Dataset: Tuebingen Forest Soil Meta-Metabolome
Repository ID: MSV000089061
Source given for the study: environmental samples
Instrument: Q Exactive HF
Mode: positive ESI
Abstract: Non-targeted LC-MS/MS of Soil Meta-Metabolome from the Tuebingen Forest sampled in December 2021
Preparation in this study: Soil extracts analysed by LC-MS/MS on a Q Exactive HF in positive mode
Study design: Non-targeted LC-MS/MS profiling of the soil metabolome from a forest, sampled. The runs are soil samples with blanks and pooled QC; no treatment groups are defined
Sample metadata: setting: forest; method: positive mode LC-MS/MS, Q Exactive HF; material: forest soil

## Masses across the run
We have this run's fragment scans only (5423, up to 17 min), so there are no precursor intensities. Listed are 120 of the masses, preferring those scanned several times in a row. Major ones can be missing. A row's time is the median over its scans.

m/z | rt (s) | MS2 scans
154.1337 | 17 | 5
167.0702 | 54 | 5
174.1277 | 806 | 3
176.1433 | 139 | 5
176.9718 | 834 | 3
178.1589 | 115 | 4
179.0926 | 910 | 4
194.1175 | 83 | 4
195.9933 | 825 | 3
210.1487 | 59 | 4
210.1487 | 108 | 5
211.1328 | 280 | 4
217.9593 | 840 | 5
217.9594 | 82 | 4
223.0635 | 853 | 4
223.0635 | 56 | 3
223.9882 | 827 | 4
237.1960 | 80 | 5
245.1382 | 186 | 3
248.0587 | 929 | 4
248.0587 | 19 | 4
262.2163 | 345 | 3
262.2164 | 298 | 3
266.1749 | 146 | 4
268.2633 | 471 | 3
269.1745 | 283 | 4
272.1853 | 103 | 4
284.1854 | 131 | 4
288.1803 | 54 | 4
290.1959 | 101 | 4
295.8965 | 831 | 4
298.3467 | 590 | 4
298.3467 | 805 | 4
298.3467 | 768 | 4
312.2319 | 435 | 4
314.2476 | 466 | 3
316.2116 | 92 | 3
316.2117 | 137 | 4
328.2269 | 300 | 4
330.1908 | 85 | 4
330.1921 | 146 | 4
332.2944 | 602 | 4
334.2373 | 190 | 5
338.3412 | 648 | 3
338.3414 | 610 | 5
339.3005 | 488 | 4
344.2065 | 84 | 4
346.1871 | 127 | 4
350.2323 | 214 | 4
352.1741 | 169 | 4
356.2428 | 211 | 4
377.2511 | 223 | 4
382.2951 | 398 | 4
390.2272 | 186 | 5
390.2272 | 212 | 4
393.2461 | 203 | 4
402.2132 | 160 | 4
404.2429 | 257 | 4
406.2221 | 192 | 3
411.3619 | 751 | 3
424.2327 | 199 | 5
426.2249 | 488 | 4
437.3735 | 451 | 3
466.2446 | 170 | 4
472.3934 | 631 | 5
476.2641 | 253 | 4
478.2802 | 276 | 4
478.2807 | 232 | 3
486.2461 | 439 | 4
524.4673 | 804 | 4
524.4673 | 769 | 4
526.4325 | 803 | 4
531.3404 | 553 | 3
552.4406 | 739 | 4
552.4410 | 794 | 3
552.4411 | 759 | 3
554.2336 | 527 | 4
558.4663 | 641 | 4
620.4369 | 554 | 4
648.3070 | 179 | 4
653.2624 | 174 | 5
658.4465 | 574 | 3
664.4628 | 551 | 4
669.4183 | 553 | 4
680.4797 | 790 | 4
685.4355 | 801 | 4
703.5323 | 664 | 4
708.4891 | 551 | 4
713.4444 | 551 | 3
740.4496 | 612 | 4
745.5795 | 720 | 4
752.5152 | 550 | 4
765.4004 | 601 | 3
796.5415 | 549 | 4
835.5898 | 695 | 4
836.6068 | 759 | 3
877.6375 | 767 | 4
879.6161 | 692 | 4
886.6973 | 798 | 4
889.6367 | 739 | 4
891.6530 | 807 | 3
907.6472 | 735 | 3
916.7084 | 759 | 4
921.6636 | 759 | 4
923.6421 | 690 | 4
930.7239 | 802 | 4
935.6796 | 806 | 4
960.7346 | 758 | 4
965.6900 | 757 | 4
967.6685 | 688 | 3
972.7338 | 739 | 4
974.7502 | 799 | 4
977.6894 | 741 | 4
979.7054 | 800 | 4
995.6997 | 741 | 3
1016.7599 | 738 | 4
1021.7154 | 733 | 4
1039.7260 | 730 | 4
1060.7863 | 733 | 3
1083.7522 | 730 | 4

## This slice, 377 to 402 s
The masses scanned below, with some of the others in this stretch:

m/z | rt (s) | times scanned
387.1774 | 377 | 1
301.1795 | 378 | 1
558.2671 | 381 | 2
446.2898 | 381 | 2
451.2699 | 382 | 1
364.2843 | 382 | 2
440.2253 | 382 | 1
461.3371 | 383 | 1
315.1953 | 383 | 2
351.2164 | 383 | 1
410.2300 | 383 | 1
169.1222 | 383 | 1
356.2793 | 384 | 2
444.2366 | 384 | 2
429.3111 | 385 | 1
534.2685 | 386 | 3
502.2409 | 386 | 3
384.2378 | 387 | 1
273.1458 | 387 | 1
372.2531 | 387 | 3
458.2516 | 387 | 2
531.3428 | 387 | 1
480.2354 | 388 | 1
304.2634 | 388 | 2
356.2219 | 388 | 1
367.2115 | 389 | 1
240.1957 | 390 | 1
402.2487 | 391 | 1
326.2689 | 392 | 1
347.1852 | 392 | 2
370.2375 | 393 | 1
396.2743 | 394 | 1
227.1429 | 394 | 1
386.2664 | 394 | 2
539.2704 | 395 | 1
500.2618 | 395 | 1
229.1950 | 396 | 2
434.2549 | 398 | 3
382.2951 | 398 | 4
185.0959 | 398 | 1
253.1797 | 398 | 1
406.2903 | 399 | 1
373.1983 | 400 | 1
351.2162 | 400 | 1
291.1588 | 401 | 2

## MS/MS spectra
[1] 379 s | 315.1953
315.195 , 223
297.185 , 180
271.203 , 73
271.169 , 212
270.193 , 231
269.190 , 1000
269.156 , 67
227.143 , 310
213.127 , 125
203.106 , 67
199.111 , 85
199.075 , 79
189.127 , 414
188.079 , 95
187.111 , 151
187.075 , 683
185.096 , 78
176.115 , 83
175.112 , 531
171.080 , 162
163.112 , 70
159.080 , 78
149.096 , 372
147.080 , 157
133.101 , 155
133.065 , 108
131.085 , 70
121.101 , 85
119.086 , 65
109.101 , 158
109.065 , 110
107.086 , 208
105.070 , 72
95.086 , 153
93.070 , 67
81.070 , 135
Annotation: Ion formula C20H27O3+; adduct and structure open.
Annotated peaks:
315.195 C20H27O3+ (precursor)
297.185 C20H25O2+ (H2O lost)
271.169 C18H23O2+ (C2H4O lost)
269.190 C19H25O+ (CH2O2 lost)
227.143 C16H19O+ (C4H8O2 lost)
213.127 C15H17O+ (C5H10O2 lost)
203.106 C13H15O2+ (C7H12O lost)
199.111 C14H15O+ (C6H12O2 lost)
199.075 C13H11O2+ (C7H16O lost)
189.127 C13H17O+ (C7H10O2 lost)
187.111 C13H15O+ (C7H12O2 lost)
187.075 C12H11O2+ (C8H16O lost)
185.096 C13H13O+ (C7H14O2 lost)
175.112 C12H15O+ (C8H12O2 lost)
171.080 C12H11O+ (C8H16O2 lost)
163.112 C11H15O+ (C9H12O2 lost)
159.080 C11H11O+ (C9H16O2 lost)
149.096 C10H13O+ (C10H14O2 lost)
147.080 C10H11O+ (C10H16O2 lost)
133.065 C9H9O+ (C11H18O2 lost)
119.086 C9H11+ (C11H16O3 lost)
109.101 C8H13+
109.065 C7H9O+
107.086 C8H11+
105.070 C8H9+
95.086 C7H11+
93.070 C7H9+
81.070 C6H9+

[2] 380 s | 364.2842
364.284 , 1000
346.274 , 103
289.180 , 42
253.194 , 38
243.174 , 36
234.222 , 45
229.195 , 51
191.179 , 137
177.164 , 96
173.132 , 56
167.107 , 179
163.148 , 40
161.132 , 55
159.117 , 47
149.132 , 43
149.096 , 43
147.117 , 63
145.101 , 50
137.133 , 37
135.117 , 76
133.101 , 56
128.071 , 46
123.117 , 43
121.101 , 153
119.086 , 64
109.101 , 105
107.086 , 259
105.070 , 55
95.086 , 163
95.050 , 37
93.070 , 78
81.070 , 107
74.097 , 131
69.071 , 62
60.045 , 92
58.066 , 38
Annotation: Ion formula C22H38NO3+; adduct and structure open.
Annotated peaks:
364.284 C22H38NO3+ (precursor)
346.274 C22H36NO2+ (H2O lost)
234.222 C16H28N+ (C6H10O3 lost)
229.195 C17H25+ (C5H13NO3 lost)
191.179 C14H23+ (C8H15NO3 lost)
177.164 C13H21+ (C9H17NO3 lost)
167.107 C10H15O2+ (C12H23NO lost)
163.148 C12H19+
161.132 C12H17+
149.132 C11H17+
149.096 C10H13O+
137.133 C10H17+
128.071 C6H10NO2+
119.086 C9H11+
109.101 C8H13+
107.086 C8H11+
105.070 C8H9+
95.086 C7H11+
95.050 C6H7O+
93.070 C7H9+
81.070 C6H9+
74.097 C4H12N+
69.071 C5H9+
60.045 C2H6NO+
58.066 C3H8N+

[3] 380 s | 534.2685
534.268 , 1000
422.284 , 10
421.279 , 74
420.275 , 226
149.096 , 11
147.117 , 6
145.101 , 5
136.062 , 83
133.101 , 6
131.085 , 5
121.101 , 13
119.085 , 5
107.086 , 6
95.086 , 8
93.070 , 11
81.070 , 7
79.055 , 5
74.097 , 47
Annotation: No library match. No formula scored well. By mass alone: 74.097 C4H12N+.

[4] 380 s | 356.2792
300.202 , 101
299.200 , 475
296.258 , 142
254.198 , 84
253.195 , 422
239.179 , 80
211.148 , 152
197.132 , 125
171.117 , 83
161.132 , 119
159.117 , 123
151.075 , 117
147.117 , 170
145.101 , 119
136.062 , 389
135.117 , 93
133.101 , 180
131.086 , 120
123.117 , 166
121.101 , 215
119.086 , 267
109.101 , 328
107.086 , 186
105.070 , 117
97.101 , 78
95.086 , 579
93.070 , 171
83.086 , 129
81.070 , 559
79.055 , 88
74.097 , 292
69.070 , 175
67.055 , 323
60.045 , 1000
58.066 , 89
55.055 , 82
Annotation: Tentative composition C20H38NO4+.
Annotated peaks:
253.195 C19H25+
239.179 C18H23+
161.132 C12H17+
151.075 C9H11O2+
119.086 C9H11+
109.101 C8H13+
107.086 C8H11+
105.070 C8H9+
97.101 C7H13+
95.086 C7H11+
93.070 C7H9+
83.086 C6H11+
81.070 C6H9+
79.055 C6H7+
74.097 C4H12N+
69.070 C5H9+
67.055 C5H7+
60.045 C2H6NO+
58.066 C3H8N+
55.055 C4H7+

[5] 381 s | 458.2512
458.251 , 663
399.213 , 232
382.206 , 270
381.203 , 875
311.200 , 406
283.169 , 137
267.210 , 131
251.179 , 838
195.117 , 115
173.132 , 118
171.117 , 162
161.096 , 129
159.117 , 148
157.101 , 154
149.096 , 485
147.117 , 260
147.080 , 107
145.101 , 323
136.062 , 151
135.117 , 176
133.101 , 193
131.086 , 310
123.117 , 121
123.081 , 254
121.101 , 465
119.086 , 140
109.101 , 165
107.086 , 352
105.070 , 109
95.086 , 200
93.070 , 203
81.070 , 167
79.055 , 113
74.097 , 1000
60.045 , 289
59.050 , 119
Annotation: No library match. Candidate ion formulas, none certain: C24H37NNaO6+, score 0.19. By mass alone: 161.096 C11H13O+, 149.096 C10H13O+, 147.080 C10H11O+, 123.081 C8H11O+, 119.086 C9H11+, 109.101 C8H13+, 107.086 C8H11+, 105.070 C8H9+, 95.086 C7H11+, 93.070 C7H9+, 81.070 C6H9+, 79.055 C6H7+, 74.097 C4H12N+.

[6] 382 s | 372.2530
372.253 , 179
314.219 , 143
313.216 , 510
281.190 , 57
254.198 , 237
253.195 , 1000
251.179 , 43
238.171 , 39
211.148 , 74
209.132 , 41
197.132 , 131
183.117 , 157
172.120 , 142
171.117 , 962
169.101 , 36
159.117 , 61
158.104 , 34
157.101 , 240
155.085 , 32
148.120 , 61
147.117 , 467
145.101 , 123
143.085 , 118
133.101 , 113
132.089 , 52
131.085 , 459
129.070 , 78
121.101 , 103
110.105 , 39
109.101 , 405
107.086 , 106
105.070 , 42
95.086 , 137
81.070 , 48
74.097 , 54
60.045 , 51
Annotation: Tentative composition C23H34NO3+.
Annotated peaks:
372.253 C23H34NO3+ (precursor)
281.190 C20H25O+ (C3H9NO2 lost)
253.195 C19H25+ (C4H9NO3 lost)
251.179 C19H23+ (C4H11NO3 lost)
211.148 C16H19+ (C7H15NO3 lost)
209.132 C16H17+ (C7H17NO3 lost)
197.132 C15H17+ (C8H17NO3 lost)
183.117 C14H15+ (C9H19NO3 lost)
143.085 C11H11+
129.070 C10H9+
109.101 C8H13+
107.086 C8H11+
105.070 C8H9+
95.086 C7H11+
81.070 C6H9+
74.097 C4H12N+
60.045 C2H6NO+

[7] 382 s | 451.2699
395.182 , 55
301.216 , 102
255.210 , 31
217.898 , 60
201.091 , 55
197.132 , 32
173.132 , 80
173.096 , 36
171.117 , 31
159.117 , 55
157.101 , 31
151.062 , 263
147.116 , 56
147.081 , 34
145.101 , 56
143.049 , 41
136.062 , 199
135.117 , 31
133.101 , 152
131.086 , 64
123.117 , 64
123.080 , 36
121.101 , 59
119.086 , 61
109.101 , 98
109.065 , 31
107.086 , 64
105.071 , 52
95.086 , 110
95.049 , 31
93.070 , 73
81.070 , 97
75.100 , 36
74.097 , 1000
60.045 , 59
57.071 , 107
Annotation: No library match. No formula scored well. By mass alone: 151.062 C6H7N4O+, 119.086 C9H11+, 109.101 C8H13+, 107.086 C8H11+, 95.086 C7H11+, 81.070 C6H9+, 74.097 C4H12N+.

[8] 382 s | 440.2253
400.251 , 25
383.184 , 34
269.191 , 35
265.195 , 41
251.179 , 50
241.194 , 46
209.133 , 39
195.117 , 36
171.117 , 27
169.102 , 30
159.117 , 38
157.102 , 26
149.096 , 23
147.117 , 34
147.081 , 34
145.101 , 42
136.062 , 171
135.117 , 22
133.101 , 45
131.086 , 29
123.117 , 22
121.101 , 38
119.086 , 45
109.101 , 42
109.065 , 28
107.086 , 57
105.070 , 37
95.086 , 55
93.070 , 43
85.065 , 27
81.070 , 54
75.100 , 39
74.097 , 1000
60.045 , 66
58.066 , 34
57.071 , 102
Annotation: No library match. No formula scored well. By mass alone: 107.086 C8H11+, 95.086 C7H11+, 81.070 C6H9+, 74.097 C4H12N+.

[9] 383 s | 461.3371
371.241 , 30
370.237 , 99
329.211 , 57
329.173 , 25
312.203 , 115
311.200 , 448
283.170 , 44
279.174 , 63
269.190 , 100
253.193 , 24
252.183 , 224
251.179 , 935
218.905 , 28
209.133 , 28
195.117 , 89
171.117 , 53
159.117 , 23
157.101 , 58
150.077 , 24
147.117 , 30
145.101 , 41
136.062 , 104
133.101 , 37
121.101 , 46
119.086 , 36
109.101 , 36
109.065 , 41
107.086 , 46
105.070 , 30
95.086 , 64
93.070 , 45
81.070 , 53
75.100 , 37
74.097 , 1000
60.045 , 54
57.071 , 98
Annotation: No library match. No formula scored well. By mass alone: 95.086 C7H11+, 81.070 C6H9+.

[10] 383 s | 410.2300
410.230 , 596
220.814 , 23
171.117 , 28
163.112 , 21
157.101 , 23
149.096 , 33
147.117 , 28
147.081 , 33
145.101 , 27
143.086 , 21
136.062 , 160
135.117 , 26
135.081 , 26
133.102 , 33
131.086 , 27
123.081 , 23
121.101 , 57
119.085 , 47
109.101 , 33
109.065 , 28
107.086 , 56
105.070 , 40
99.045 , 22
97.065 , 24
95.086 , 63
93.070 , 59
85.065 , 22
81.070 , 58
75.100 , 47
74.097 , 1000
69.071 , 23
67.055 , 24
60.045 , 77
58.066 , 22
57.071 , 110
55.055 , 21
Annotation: Ion formula C23H33NNaO4+; adduct and structure open. Another ion of the same compound would help confirm this.
Annotated peaks:
410.230 C23H33NNaO4+ (precursor)
119.085 C9H11+
107.086 C8H11+
95.086 C7H11+
93.070 C7H9+
81.070 C6H9+
74.097 C4H12N+
60.045 C2H6NO+
57.071 C4H9+

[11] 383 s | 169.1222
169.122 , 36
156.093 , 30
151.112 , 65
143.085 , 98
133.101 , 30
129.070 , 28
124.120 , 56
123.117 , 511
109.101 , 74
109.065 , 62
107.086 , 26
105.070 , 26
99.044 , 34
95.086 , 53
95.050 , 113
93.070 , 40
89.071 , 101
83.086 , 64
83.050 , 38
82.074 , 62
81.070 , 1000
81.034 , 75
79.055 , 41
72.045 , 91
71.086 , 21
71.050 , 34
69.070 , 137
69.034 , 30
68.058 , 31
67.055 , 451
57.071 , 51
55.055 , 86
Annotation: Ion formula C10H17O2+; adduct and structure open.
Annotated peaks:
169.122 C10H17O2+ (precursor)
151.112 C10H15O+ (H2O lost)
109.101 C8H13+ (C2H4O2 lost)
109.065 C7H9O+ (C3H8O lost)
95.086 C7H11+ (C3H6O2 lost)
95.050 C6H7O+ (C4H10O lost)
83.086 C6H11+ (C4H6O2 lost)
81.070 C6H9+ (C4H8O2 lost)
81.034 C5H5O+ (C5H12O lost)
79.055 C6H7+ (C4H10O2 lost)
69.070 C5H9+ (C5H8O2 lost)
67.055 C5H7+ (C5H10O2 lost)
57.071 C4H9+ (C6H8O2 lost)
55.055 C4H7+ (C6H10O2 lost)

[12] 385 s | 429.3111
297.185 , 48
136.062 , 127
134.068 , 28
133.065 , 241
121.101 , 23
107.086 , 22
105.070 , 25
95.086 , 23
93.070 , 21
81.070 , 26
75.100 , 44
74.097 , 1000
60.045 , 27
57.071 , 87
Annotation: Tentative composition C26H41N2O3+. Another ion of the same compound would help confirm this.
Annotated peaks:
297.185 C20H25O2+ (C6H16N2O lost)
133.065 C9H9O+
74.097 C4H12N+
57.071 C4H9+

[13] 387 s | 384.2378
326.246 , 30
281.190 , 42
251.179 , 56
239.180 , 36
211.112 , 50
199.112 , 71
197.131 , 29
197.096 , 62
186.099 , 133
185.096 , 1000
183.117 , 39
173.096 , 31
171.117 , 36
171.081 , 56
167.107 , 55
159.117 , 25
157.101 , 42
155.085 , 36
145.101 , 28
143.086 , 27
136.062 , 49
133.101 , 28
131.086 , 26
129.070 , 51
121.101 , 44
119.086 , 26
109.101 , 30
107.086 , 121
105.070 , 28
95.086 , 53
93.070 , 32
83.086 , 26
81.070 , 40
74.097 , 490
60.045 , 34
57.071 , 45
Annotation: Ion formula C20H34NO6+; adduct and structure open. This scan alone may not settle the call.
Annotated peaks:
251.179 C19H23+
211.112 C15H15O+
199.112 C14H15O+
197.096 C14H13O+
185.096 C13H13O+
171.081 C12H11O+
167.107 C10H15O2+
129.070 C10H9+
107.086 C8H11+
95.086 C7H11+
81.070 C6H9+
57.071 C4H9+

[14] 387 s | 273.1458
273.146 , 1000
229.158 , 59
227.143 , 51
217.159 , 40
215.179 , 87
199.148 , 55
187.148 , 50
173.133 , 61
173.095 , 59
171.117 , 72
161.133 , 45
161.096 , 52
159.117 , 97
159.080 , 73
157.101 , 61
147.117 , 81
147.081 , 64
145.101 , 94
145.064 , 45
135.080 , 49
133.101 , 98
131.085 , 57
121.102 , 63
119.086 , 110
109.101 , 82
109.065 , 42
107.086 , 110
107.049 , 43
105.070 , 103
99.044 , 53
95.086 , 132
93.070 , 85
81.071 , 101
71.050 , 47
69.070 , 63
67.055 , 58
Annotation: Tentative composition C13H17N6O+. This spectrum alone may not be enough to confirm it.
Possible structures for C13H16N6O [M+H]+ (probability):
6-morpholin-4-yl-2-N-phenyl-1,3,5-triazine-2,4-diamine, Nc1nc(Nc2ccccc2)nc(N2CCOCC2)n1 (0.39)
other (0.61)
Annotated peaks:
273.146 C13H17N6O+ (precursor)
135.080 C9H11O+ (C4H6N6 lost)
119.086 C9H11+ (C4H6N6O lost)
109.101 C8H13+ (C5H4N6O lost)
109.065 C7H9O+ (C6H8N6 lost)
107.086 C8H11+ (C5H6N6O lost)
107.049 C7H7O+ (C6H10N6 lost)
105.070 C8H9+ (C5H8N6O lost)
95.086 C7H11+ (C6H6N6O lost)
93.070 C7H9+ (C6H8N6O lost)
81.071 C6H9+ (C7H8N6O lost)
71.050 C4H7O+
69.070 C5H9+
67.055 C5H7+

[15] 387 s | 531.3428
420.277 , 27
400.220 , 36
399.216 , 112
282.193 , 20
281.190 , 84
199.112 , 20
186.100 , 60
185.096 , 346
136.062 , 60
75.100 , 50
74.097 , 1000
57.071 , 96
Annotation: Tentative composition C33H48NaO4+. Another ion of the same compound would help confirm this. Some main peaks are unassigned, so the spectrum may be mixed.

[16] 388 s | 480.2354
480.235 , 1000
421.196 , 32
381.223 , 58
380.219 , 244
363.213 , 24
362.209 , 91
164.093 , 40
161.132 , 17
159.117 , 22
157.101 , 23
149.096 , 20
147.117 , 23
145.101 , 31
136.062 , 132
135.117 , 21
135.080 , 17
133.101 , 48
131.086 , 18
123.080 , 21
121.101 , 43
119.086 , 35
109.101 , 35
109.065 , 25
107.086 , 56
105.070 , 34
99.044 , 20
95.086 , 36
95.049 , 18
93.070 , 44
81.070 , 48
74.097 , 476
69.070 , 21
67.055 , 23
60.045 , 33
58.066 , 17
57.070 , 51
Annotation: Tentative composition C26H35NNaO6+. Another ion of the same compound would help confirm this.
Annotated peaks:
480.235 C26H35NNaO6+ (precursor)
380.219 C22H31NNaO3+ (C4H4O3 lost)
362.209 C22H29NNaO2+ (C4H6O4 lost)
149.096 C10H13O+
123.080 C8H11O+
119.086 C9H11+
109.101 C8H13+
109.065 C7H9O+
107.086 C8H11+
105.070 C8H9+
99.044 C5H7O2+
95.086 C7H11+
93.070 C7H9+
81.070 C6H9+
74.097 C4H12N+
69.070 C5H9+
67.055 C5H7+
60.045 C2H6NO+
57.070 C4H9+

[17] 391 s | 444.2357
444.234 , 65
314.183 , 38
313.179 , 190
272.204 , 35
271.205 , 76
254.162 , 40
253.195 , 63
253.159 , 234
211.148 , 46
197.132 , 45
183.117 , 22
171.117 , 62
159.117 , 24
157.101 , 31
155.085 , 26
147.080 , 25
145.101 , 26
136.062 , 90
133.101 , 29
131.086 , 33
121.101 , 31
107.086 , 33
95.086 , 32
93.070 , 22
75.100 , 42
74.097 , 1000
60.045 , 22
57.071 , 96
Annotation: Tentative composition C23H35NNaO6+. Another ion of the same compound would help confirm this.
Annotated peaks:
444.234 C23H35NNaO6+ (precursor)
313.179 C20H25O3+
271.205 C19H27O+ (C4H8NNaO5 lost)
253.195 C19H25+ (C4H10NNaO6 lost)
253.159 C18H21O+
211.148 C16H19+
197.132 C15H17+
74.097 C4H12N+
57.071 C4H9+

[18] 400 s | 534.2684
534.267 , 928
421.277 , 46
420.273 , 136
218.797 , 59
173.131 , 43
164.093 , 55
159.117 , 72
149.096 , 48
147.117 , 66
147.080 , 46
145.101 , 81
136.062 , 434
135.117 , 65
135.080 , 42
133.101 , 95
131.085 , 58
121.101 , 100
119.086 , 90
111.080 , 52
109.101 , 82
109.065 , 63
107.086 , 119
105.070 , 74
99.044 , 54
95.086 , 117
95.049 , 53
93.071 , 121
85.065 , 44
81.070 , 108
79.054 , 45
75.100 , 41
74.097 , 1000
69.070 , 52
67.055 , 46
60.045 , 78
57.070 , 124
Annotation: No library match. No formula scored well. By mass alone: 164.093 C7H10N5+, 119.086 C9H11+, 111.080 C7H11O+, 109.101 C8H13+, 109.065 C7H9O+, 107.086 C8H11+, 105.070 C8H9+, 99.044 C5H7O2+, 95.086 C7H11+, 95.049 C6H7O+, 81.070 C6H9+, 74.097 C4H12N+, 69.070 C5H9+, 60.045 C2H6NO+.

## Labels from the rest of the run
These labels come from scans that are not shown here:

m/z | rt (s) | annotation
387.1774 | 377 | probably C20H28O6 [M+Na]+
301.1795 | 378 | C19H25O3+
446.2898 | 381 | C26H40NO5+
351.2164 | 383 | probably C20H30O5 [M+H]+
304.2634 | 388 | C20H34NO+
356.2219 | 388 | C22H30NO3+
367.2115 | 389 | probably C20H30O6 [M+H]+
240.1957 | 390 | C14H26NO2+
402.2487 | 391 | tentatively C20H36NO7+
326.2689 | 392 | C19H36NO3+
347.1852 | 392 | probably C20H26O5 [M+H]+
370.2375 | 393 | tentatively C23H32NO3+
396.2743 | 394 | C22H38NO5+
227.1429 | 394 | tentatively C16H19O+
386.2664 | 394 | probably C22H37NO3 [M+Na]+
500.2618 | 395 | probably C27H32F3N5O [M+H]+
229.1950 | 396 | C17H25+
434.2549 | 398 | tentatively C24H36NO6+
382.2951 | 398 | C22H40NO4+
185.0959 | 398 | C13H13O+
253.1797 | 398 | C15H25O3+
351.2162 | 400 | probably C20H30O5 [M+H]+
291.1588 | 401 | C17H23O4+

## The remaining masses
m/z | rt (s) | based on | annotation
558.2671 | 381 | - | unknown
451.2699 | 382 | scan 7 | unknown
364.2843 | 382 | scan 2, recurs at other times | C22H38NO3+ (perhaps background, or a peak's tail)
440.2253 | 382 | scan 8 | unknown
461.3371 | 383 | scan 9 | unknown
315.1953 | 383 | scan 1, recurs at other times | C20H27O3+ (perhaps background, or a peak's tail)
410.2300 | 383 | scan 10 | probably C23H33NNaO4+
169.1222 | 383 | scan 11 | C10H17O2+
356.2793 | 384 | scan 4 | tentatively C20H38NO4+
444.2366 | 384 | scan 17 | tentatively C23H35NNaO6+
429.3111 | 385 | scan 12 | tentatively C26H41N2O3+
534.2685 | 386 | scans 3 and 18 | unknown
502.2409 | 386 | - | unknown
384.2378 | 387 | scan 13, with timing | probably [M+NH4]+ of the molecule that gives 367.2115 (C20H30O6)
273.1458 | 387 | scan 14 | tentatively C13H17N6O+
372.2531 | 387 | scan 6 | tentatively C23H34NO3+
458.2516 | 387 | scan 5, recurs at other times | unknown (perhaps background, or a peak's tail)
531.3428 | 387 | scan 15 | tentatively C33H48NaO4+ (the spectrum may be mixed)
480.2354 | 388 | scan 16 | tentatively C26H35NNaO6+
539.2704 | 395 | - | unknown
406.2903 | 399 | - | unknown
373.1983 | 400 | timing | probably [M+Na]+ of the molecule that gives 351.2162 (C20H30O5)

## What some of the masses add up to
- At 389 s, 2 masses probably come from one molecule, C20H30O6: 367.2115 [M+H]+ and 384.2378 [M+NH4]+.
- At 400 s, 2 masses probably come from one molecule, C20H30O5: 351.2162 [M+H]+ and 373.1983 [M+Na]+.